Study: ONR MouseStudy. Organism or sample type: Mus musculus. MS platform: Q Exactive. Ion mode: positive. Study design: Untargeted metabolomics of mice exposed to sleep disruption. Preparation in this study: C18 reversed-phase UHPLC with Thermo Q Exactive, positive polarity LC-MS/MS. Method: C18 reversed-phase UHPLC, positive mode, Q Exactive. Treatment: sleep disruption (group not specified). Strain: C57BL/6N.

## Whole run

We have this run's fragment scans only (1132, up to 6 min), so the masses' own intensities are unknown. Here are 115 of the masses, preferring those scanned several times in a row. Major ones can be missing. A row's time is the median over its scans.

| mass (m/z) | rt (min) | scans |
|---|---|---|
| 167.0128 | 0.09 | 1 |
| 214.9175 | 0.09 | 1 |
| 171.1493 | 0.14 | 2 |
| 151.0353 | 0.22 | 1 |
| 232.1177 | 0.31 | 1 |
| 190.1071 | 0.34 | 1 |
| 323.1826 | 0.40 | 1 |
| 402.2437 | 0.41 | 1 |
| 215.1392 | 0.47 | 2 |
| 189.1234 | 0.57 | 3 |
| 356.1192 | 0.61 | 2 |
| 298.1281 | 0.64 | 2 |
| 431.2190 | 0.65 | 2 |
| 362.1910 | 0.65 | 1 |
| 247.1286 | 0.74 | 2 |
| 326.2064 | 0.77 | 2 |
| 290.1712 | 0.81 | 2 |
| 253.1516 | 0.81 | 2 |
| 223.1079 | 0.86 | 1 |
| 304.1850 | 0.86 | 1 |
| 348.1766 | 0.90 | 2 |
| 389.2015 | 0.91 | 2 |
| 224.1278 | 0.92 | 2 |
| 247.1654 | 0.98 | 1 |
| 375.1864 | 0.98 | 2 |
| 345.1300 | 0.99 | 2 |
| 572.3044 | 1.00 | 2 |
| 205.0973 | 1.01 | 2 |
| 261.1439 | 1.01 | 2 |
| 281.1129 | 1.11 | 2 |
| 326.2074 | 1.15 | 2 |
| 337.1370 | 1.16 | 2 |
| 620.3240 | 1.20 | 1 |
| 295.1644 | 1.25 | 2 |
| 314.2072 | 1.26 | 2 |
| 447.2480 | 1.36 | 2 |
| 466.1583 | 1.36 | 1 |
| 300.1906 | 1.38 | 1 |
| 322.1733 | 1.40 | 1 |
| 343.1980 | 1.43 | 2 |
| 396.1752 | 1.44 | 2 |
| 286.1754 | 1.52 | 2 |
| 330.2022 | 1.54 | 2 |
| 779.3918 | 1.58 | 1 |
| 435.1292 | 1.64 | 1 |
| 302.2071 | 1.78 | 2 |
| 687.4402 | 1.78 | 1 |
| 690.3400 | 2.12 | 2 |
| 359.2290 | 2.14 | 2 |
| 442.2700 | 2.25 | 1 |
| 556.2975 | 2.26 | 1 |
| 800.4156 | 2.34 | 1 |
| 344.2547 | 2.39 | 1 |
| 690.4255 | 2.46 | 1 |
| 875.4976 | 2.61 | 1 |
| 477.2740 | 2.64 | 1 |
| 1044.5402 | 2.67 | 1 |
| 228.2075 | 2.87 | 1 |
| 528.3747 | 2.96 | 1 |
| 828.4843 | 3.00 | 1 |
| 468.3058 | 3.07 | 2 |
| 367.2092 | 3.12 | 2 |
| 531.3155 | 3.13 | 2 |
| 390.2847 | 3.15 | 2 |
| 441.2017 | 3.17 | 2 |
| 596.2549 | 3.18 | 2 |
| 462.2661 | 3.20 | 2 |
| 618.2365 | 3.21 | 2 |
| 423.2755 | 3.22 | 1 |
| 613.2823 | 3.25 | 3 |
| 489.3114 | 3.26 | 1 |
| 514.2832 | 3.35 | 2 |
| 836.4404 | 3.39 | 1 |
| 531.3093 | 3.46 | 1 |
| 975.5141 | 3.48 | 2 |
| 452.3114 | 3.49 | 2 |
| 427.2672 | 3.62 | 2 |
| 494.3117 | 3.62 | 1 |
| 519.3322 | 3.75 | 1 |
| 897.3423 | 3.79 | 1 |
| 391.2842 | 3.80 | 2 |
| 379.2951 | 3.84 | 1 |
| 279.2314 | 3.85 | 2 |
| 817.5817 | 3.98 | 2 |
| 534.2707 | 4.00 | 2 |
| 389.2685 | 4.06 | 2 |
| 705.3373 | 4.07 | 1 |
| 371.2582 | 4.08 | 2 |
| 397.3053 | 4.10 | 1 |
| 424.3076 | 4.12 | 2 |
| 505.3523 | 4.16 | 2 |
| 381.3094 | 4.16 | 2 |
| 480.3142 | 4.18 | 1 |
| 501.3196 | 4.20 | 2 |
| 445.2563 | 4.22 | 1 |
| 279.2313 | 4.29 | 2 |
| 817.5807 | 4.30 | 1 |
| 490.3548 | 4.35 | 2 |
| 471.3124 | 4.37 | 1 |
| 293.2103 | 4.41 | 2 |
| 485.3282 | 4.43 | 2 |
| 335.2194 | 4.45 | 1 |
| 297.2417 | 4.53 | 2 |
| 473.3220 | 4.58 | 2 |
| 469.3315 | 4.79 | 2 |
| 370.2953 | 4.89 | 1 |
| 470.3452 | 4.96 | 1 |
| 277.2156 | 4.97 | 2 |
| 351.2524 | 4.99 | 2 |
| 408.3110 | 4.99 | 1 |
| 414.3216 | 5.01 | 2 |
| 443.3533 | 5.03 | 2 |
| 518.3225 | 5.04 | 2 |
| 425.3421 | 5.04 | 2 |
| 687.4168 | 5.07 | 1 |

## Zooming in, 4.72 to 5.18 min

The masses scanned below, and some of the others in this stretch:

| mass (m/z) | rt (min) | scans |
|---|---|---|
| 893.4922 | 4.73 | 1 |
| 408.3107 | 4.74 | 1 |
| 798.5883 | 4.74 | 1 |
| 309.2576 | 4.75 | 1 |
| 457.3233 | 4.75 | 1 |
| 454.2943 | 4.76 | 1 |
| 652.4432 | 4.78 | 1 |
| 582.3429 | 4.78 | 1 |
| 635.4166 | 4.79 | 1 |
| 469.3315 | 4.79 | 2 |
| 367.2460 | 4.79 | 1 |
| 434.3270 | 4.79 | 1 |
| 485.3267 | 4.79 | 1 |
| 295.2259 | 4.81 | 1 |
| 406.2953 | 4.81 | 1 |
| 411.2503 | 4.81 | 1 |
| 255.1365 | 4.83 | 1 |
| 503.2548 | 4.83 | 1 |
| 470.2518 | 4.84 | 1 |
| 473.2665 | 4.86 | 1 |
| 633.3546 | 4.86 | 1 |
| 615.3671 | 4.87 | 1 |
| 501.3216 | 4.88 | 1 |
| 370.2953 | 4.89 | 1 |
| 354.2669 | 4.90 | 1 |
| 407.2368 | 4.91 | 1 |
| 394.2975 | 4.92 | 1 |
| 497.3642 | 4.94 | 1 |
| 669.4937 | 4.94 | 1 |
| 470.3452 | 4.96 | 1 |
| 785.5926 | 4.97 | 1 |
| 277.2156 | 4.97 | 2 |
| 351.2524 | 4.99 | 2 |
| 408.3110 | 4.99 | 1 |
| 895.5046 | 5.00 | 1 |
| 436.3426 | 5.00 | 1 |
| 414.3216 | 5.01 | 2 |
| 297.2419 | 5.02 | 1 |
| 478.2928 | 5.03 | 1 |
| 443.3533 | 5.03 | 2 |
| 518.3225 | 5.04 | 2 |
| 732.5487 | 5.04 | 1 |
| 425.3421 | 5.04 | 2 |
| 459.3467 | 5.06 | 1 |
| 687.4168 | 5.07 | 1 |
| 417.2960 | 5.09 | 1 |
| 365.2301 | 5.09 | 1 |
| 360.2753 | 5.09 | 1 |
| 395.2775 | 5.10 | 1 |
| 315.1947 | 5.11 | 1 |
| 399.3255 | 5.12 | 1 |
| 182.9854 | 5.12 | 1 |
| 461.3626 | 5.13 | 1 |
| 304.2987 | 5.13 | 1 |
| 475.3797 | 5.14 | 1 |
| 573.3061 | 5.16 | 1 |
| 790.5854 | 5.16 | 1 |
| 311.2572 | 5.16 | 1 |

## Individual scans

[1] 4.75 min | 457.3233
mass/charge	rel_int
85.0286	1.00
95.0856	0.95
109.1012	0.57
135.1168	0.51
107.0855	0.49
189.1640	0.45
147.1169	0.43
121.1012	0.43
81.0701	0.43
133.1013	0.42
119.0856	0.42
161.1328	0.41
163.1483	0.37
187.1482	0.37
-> Fragments with one fitting formula: 163.1483 C12H19+, 161.1328 C12H17+, 147.1169 C11H15+, 135.1168 C10H15+, 133.1013 C10H13+, 121.1012 C9H13+, 119.0856 C9H11+, 109.1012 C8H13+, 107.0855 C8H11+, 95.0856 C7H11+, 85.0286 C4H5O2+, 81.0701 C6H9+.

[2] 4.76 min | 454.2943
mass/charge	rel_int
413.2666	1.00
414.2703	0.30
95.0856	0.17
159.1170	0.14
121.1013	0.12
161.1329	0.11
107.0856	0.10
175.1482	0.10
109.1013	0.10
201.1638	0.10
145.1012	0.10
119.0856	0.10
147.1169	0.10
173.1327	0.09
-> Ion formula probably C26H41NNaO4+. Another ion of the same compound would help confirm this.
Fragment ions:
m/z 413.2666 C24H38NaO4+ loss of C2H3N
m/z 201.1638 C15H21+
m/z 175.1482 C13H19+
m/z 173.1327 C13H17+
m/z 161.1329 C12H17+
m/z 159.1170 C12H15+
m/z 147.1169 C11H15+
m/z 145.1012 C11H13+
m/z 121.1013 C9H13+
m/z 119.0856 C9H11+
m/z 109.1013 C8H13+
m/z 107.0856 C8H11+
m/z 95.0856 C7H11+

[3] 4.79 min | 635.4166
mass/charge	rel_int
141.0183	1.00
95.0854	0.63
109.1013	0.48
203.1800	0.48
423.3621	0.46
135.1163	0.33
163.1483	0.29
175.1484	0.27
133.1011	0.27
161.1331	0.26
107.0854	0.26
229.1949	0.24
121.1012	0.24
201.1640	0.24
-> C36H59O9+; most likely C36H58O9 as [M+H]+. No structure assigned.
Fragment ions:
m/z 423.3621 C30H47O+
m/z 229.1949 C17H25+
m/z 203.1800 C15H23+
m/z 201.1640 C15H21+
m/z 175.1484 C13H19+
m/z 163.1483 C12H19+
m/z 161.1331 C12H17+
m/z 141.0183 C6H5O4+
m/z 135.1163 C10H15+
m/z 133.1011 C10H13+
m/z 121.1012 C9H13+
m/z 109.1013 C8H13+
m/z 107.0854 C8H11+
m/z 95.0854 C7H11+
Possible structures for C36H58O9 [M+H]+ (probability):
soyasapogenol B 3-O-beta-glucuronide, CC1(C)CC(O)C2(C)CCC3(C)C(=CCC4C5(C)CCC(OC6OC(C(=O)O)C(O)C(O)C6O)C(C)(CO)C5CCC43C)C2C1: 0.17
none of these: 0.83

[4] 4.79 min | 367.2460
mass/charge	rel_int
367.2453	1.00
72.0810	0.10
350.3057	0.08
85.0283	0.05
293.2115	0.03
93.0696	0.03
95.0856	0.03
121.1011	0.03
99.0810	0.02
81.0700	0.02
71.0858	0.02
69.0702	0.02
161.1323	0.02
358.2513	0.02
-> Ion formula probably C19H36NaO5+. A better scan would help confirm this.
Fragment ions:
m/z 367.2453 precursor
m/z 293.2115 C18H29O3+
m/z 161.1323 C12H17+
m/z 121.1011 C9H13+
m/z 99.0810 C6H11O+
m/z 95.0856 C7H11+
m/z 93.0696 C7H9+
m/z 85.0283 C4H5O2+
m/z 81.0700 C6H9+
m/z 71.0858 C5H11+
m/z 69.0702 C5H9+

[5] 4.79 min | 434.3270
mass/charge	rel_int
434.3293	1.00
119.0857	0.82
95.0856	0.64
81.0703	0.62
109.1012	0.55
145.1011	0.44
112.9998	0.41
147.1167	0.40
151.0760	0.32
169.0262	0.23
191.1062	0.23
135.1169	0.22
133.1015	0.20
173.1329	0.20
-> Composition C26H44NO4+; not identified further. A better scan would help confirm this.
Fragment ions:
m/z 434.3293 precursor
m/z 191.1062 C12H15O2+
m/z 173.1329 C13H17+
m/z 151.0760 C9H11O2+
m/z 147.1167 C11H15+
m/z 145.1011 C11H13+
m/z 135.1169 C10H15+
m/z 133.1015 C10H13+
m/z 119.0857 C9H11+
m/z 109.1012 C8H13+
m/z 95.0856 C7H11+
m/z 81.0703 C6H9+

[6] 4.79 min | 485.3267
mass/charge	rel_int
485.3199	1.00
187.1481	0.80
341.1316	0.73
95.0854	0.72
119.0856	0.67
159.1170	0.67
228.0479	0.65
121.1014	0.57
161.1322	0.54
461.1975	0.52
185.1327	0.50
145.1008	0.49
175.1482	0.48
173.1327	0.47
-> Fragments with one fitting formula: 173.1327 C13H17+, 161.1322 C12H17+, 159.1170 C12H15+, 145.1008 C11H13+, 121.1014 C9H13+, 119.0856 C9H11+, 95.0854 C7H11+.

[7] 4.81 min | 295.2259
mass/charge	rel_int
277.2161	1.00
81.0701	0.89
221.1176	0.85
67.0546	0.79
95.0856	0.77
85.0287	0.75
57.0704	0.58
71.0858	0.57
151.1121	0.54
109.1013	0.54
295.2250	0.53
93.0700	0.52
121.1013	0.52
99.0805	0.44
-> Mass differences fit H2O to 277.2161. Fragments with one fitting formula: 151.1121 C10H15O+, 121.1013 C9H13+, 109.1013 C8H13+, 99.0805 C6H11O+, 95.0856 C7H11+, 93.0700 C7H9+, 85.0287 C4H5O2+, 81.0701 C6H9+, 71.0858 C5H11+, 67.0546 C5H7+, 57.0704 C4H9+.

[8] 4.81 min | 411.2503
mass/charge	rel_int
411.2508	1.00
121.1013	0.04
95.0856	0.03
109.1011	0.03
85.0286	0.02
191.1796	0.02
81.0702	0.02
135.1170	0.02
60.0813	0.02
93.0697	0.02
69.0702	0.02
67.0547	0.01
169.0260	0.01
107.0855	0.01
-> Ion formula probably C24H36NaO4+. A better scan would help confirm this.
Fragment ions:
m/z 411.2508 precursor
m/z 191.1796 C14H23+
m/z 169.0260 C9H6NaO2+
m/z 135.1170 C10H15+
m/z 121.1013 C9H13+
m/z 109.1011 C8H13+
m/z 107.0855 C8H11+
m/z 95.0856 C7H11+
m/z 93.0697 C7H9+
m/z 85.0286 C4H5O2+
m/z 81.0702 C6H9+
m/z 69.0702 C5H9+
m/z 67.0547 C5H7+

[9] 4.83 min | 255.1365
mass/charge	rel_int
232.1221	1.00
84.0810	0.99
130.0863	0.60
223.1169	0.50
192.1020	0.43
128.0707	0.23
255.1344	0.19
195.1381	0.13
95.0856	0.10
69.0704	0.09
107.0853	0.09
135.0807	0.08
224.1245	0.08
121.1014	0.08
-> Fragments with one fitting formula: 135.0807 C9H11O+, 121.1014 C9H13+, 107.0853 C8H11+, 95.0856 C7H11+, 84.0810 C5H10N+, 69.0704 C5H9+.

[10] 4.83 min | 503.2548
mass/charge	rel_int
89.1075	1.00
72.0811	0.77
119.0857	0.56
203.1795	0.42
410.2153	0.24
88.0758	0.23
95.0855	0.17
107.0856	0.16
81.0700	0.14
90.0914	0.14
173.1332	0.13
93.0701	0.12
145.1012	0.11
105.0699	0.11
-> Candidate ion formulas, none certain: C30H35N2O5+, score 0.11. Fragments with one fitting formula: 173.1332 C13H17+, 145.1012 C11H13+, 119.0857 C9H11+, 107.0856 C8H11+, 105.0699 C8H9+, 95.0855 C7H11+, 93.0701 C7H9+, 90.0914 C4H12NO+, 89.1075 C4H13N2+, 88.0758 C4H10NO+, 81.0700 C6H9+, 72.0811 C4H10N+.

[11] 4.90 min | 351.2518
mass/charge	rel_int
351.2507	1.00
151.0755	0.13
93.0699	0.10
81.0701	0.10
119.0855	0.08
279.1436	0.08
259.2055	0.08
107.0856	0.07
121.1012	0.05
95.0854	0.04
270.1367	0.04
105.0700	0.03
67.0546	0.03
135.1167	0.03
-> Candidate ion formulas, none certain: C21H35O4+, score 0.40. Fragments with one fitting formula: 135.1167 C10H15+, 121.1012 C9H13+, 119.0855 C9H11+, 107.0856 C8H11+, 105.0700 C8H9+, 95.0854 C7H11+, 93.0699 C7H9+, 81.0701 C6H9+, 67.0546 C5H7+.

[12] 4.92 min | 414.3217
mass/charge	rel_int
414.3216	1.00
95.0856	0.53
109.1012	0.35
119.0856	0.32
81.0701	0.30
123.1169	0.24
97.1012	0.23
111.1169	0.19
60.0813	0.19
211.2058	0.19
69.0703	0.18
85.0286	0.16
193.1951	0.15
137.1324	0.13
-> Composition C23H44NO5+; not identified further.
Fragment ions:
m/z 414.3216 precursor
m/z 211.2058 C14H27O+
m/z 193.1951 C14H25+
m/z 137.1324 C10H17+
m/z 123.1169 C9H15+
m/z 119.0856 C9H11+
m/z 111.1169 C8H15+
m/z 109.1012 C8H13+
m/z 97.1012 C7H13+
m/z 95.0856 C7H11+
m/z 85.0286 C4H5O2+
m/z 81.0701 C6H9+
m/z 69.0703 C5H9+
m/z 60.0813 C3H10N+

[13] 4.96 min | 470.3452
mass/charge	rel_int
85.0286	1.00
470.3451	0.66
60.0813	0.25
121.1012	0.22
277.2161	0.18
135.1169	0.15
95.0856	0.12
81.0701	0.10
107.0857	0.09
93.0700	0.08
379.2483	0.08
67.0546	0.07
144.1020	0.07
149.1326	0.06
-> Fragments are those of a acylcarnitine. Mass fits CAR 19:2;O2, C26H47NO6, as [M+H]+.
Fragment ions:
m/z 470.3451 precursor
m/z 277.2161 C18H29O2+
m/z 149.1326 C11H17+
m/z 144.1020 C7H14NO2+
m/z 135.1169 C10H15+
m/z 121.1012 C9H13+
m/z 107.0857 C8H11+
m/z 95.0856 C7H11+
m/z 93.0700 C7H9+
m/z 85.0286 C4H5O2+
m/z 81.0701 C6H9+
m/z 67.0546 C5H7+
m/z 60.0813 C3H10N+

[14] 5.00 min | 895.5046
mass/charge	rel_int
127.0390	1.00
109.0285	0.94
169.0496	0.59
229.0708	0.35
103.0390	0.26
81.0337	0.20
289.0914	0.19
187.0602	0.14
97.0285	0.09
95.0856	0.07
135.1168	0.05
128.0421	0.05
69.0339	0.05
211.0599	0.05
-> Composition C47H75O16+; not identified further.
Fragment ions:
m/z 289.0914 C12H17O8+
m/z 229.0708 C10H13O6+
m/z 211.0599 C10H11O5+
m/z 187.0602 C8H11O5+
m/z 169.0496 C8H9O4+
m/z 135.1168 C10H15+
m/z 127.0390 C6H7O3+
m/z 109.0285 C6H5O2+
m/z 103.0390 C4H7O3+
m/z 97.0285 C5H5O2+
m/z 95.0856 C7H11+
m/z 81.0337 C5H5O+
m/z 69.0339 C4H5O+

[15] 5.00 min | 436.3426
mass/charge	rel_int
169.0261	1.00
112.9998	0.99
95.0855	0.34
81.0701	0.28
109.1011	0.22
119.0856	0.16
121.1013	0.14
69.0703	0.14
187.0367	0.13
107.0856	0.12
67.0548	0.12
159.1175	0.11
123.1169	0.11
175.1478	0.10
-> Ion formula probably C26H46NO4+.

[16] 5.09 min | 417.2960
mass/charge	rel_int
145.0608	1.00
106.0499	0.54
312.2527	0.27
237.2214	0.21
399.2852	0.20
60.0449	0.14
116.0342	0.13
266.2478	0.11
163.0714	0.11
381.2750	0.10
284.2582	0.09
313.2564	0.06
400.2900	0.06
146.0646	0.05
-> C21H41N2O6+; most likely C21H40N2O6 as [M+H]+. No structure assigned.
Fragment ions:
m/z 399.2852 C21H39N2O5+ loss of H2O
m/z 381.2750 C21H37N2O4+ loss of 2 H2O
m/z 312.2527 C18H34NO3+
m/z 284.2582 C17H34NO2+
m/z 266.2478 C17H32NO+
m/z 237.2214 C16H29O+
m/z 163.0714 C5H11N2O4+
m/z 145.0608 C5H9N2O3+
m/z 116.0342 C4H6NO3+
m/z 106.0499 C3H8NO3+
m/z 60.0449 C2H6NO+
Possible structures for C21H40N2O6 [M+H]+ (probability):
CCCCCCCCCCCCCC(O)CC(=O)NCC(=O)NC(CO)C(=O)O (in silico): 0.15
CC(C)CCCCCCCCCCC(O)CC(=O)NCC(=O)NC(CO)C(=O)O (in silico): 0.06
none of these: 0.79

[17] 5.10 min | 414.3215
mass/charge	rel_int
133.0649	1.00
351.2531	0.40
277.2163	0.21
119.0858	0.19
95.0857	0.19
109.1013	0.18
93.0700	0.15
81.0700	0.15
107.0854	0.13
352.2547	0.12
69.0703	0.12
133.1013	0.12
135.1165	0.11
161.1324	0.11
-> Ion formula probably C23H44NO5+. A better scan would help confirm this.
Fragment ions:
m/z 351.2531 C21H35O4+
m/z 161.1324 C12H17+
m/z 135.1165 C10H15+
m/z 133.1013 C10H13+
m/z 133.0649 C9H9O+
m/z 119.0858 C9H11+
m/z 109.1013 C8H13+
m/z 107.0854 C8H11+
m/z 95.0857 C7H11+
m/z 93.0700 C7H9+
m/z 81.0700 C6H9+
m/z 69.0703 C5H9+

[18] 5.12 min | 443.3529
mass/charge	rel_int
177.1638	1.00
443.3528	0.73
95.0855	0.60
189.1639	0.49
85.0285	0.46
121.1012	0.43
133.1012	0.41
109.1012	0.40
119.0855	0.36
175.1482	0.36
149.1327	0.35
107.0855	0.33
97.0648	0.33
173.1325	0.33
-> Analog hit: 22-Hydoxy-2-hopen-1-one | CC(C)(O)C1CCC2(C)C1CCC1(C)C2CCC2C3(C)C(=O)C=CC(C)(C)C3CCC21C | [M+H]+ | delta +1.9793 | +O -CH2. (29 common, 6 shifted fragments) Ion C29H47O3+, neutral C29H46O3. The link is tentative.
Fragment ions:
m/z 443.3528 precursor
m/z 189.1639 C14H21+
m/z 177.1638 C13H21+
m/z 175.1482 C13H19+
m/z 173.1325 C13H17+
m/z 149.1327 C11H17+
m/z 133.1012 C10H13+
m/z 121.1012 C9H13+
m/z 119.0855 C9H11+
m/z 109.1012 C8H13+
m/z 107.0855 C8H11+
m/z 97.0648 C6H9O+
m/z 95.0855 C7H11+

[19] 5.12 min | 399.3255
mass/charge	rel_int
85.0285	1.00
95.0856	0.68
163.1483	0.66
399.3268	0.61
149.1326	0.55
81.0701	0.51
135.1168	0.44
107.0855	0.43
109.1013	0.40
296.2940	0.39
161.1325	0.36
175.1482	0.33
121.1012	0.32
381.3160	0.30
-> Composition C27H43O2+; not identified further.
Fragment ions:
m/z 399.3268 precursor
m/z 381.3160 C27H41O+ loss of H2O
m/z 175.1482 C13H19+
m/z 163.1483 C12H19+
m/z 161.1325 C12H17+
m/z 149.1326 C11H17+
m/z 135.1168 C10H15+
m/z 121.1012 C9H13+
m/z 109.1013 C8H13+
m/z 107.0855 C8H11+
m/z 95.0856 C7H11+
m/z 85.0285 C4H5O2+
m/z 81.0701 C6H9+

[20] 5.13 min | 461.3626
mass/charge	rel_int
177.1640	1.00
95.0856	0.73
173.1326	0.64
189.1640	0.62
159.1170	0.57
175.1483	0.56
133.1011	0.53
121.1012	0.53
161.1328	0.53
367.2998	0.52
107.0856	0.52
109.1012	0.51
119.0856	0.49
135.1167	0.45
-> C29H49O4+; most likely C29H48O4 as [M+H]+. No structure assigned.
Fragment ions:
m/z 367.2998 C26H39O+
m/z 189.1640 C14H21+
m/z 177.1640 C13H21+
m/z 175.1483 C13H19+
m/z 173.1326 C13H17+
m/z 161.1328 C12H17+
m/z 159.1170 C12H15+
m/z 135.1167 C10H15+
m/z 133.1011 C10H13+
m/z 121.1012 C9H13+
m/z 119.0856 C9H11+
m/z 109.1012 C8H13+
m/z 107.0856 C8H11+
m/z 95.0856 C7H11+

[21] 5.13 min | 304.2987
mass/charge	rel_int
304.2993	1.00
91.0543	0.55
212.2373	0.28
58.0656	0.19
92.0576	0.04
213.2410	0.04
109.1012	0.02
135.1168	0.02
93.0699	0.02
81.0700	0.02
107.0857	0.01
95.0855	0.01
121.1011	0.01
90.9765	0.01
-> [M]+ of C21H38N: Benzododecinium, CCCCCCCCCCCC[N+](C)(C)Cc1ccccc1, or an isomer much like it. Likely class: Benzene and substituted derivatives.
Fragment ions:
m/z 304.2993 precursor
m/z 212.2373 C14H30N+ loss of C7H8
m/z 135.1168 C10H15+
m/z 109.1012 C8H13+
m/z 91.0543 C7H7+
m/z 58.0656 C3H8N+

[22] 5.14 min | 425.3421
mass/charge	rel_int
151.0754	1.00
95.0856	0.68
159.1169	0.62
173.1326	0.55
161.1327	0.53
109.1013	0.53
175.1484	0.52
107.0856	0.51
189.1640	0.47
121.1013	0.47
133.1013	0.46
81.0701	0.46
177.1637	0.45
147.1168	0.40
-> Comes out with scan 18, and together they fit one molecule, C29H46O3, as [M+H]+ there and [M+H-H2O]+ here. That would make the ion C29H45O2+.
Fragment ions:
m/z 189.1640 C14H21+
m/z 177.1637 C13H21+
m/z 175.1484 C13H19+
m/z 173.1326 C13H17+
m/z 161.1327 C12H17+
m/z 159.1169 C12H15+
m/z 151.0754 C9H11O2+
m/z 147.1168 C11H15+
m/z 133.1013 C10H13+
m/z 121.1013 C9H13+
m/z 109.1013 C8H13+
m/z 107.0856 C8H11+
m/z 95.0856 C7H11+
m/z 81.0701 C6H9+

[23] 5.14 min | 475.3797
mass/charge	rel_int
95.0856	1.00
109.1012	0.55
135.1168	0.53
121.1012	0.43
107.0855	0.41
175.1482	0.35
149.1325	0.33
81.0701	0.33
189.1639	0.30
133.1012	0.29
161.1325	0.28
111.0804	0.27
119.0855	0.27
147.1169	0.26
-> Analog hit: Soyaspongenol C | CC1(C)C=CC2(C)CCC3(C)C(=CCC4C5(C)CCC(O)C(C)(CO)C5CCC43C)C2C1 | [M+H]+ | delta +34.0055 | +H2O2. (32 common, 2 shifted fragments) That gives C30H50O4 ([M+H]+). Reads as two hydroxyls across a double bond. The scaffold is a hypothesis.
Fragment ions:
m/z 189.1639 C14H21+
m/z 175.1482 C13H19+
m/z 161.1325 C12H17+
m/z 149.1325 C11H17+
m/z 147.1169 C11H15+
m/z 135.1168 C10H15+
m/z 133.1012 C10H13+
m/z 121.1012 C9H13+
m/z 119.0855 C9H11+
m/z 111.0804 C7H11O+
m/z 109.1012 C8H13+
m/z 107.0855 C8H11+
m/z 95.0856 C7H11+
m/z 81.0701 C6H9+

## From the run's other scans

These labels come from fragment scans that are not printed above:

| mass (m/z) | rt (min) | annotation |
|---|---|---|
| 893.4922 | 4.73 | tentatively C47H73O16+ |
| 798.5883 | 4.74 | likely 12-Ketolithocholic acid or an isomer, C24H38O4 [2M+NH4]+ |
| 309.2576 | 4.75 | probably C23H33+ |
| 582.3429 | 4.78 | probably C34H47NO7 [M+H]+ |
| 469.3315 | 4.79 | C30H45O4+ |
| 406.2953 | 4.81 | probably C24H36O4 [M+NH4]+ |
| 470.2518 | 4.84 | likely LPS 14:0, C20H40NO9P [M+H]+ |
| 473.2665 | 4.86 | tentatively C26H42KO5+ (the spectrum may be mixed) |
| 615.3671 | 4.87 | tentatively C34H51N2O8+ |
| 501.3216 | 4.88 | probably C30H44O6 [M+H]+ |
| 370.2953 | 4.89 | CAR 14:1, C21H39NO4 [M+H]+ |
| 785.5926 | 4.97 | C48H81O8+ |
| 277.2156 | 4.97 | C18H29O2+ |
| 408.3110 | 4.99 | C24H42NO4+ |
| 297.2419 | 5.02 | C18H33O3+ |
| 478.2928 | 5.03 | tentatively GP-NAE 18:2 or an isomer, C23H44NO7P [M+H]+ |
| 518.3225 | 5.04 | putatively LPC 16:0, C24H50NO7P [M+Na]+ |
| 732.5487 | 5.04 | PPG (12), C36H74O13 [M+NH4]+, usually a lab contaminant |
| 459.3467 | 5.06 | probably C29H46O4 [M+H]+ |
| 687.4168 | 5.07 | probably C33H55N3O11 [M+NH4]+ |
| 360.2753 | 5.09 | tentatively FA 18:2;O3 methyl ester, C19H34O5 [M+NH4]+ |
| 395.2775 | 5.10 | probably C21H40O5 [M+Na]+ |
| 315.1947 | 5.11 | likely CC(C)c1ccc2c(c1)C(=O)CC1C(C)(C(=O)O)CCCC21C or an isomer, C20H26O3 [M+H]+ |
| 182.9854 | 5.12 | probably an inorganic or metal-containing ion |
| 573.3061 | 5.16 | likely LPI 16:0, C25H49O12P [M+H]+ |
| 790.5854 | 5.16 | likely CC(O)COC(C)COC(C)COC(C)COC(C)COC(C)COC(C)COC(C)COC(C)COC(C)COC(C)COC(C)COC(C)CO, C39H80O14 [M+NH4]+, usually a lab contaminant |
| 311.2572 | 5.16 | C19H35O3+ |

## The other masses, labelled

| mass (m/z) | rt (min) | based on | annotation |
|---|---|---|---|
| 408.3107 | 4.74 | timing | probably [M+NH4]+ of the molecule that gives 798.5883 (likely 12-Ketolithocholic acid or an isomer) |
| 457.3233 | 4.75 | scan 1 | unassigned |
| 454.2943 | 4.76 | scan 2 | tentatively C26H41NNaO4+ |
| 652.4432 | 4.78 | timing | probably [M+NH4]+ of the molecule that gives 635.4166 (C36H58O9) |
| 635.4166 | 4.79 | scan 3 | probably C36H58O9 [M+H]+ |
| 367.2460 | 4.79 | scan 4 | tentatively C19H36NaO5+ |
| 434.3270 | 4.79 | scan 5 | probably C26H44NO4+ |
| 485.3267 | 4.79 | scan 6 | unassigned |
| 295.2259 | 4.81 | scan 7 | unassigned |
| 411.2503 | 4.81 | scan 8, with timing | probably [M+Na]+ of the molecule that gives 406.2953 (C24H36O4) |
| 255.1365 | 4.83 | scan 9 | unassigned |
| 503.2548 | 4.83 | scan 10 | unassigned |
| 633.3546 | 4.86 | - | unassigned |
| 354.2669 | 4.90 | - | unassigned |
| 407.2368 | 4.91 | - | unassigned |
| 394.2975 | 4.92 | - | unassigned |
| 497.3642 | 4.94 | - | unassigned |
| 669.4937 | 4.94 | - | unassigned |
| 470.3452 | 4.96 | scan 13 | CAR 19:2;O2, C26H47NO6 [M+H]+ |
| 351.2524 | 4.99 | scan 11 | unassigned |
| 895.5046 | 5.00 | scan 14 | C47H75O16+ |
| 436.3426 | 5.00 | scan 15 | tentatively C26H46NO4+ |
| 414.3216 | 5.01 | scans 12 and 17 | C23H44NO5+ |
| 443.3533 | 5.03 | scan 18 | probably C29H46O3 [M+H]+ |
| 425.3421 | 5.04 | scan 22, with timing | probably [M+H-H2O]+ of the molecule that gives 443.3533 (C29H46O3) |
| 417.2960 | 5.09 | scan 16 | probably C21H40N2O6 [M+H]+ |
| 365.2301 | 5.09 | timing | probably [M+Na]+ of the molecule that gives 360.2753 (tentatively FA 18:2;O3 methyl ester) |
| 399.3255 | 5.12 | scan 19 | C27H43O2+ |
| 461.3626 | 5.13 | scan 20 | probably C29H48O4 [M+H]+ |
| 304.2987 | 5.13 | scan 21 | Benzododecinium or an isomer, C21H38N [M]+, usually a lab contaminant |
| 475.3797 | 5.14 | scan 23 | probably C30H50O4 [M+H]+ |

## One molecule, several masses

- At 4.74 min, 2 masses probably come from one molecule, likely 12-Ketolithocholic acid or an isomer (C24H38O4): 798.5883 [2M+NH4]+ and 408.3107 [M+NH4]+.
- At 4.79 min, 2 masses probably come from one molecule, C36H58O9: 635.4166 [M+H]+ and 652.4432 [M+NH4]+.
- At 4.81 min, 2 masses probably come from one molecule, C24H36O4: 406.2953 [M+NH4]+ and 411.2503 [M+Na]+.
- At 5.03 min, 2 masses probably come from one molecule, C29H46O3: 443.3533 [M+H]+ and 425.3421 [M+H-H2O]+.
- At 5.09 min, 2 masses probably come from one molecule, tentatively FA 18:2;O3 methyl ester (C19H34O5): 360.2753 [M+NH4]+ and 365.2301 [M+Na]+.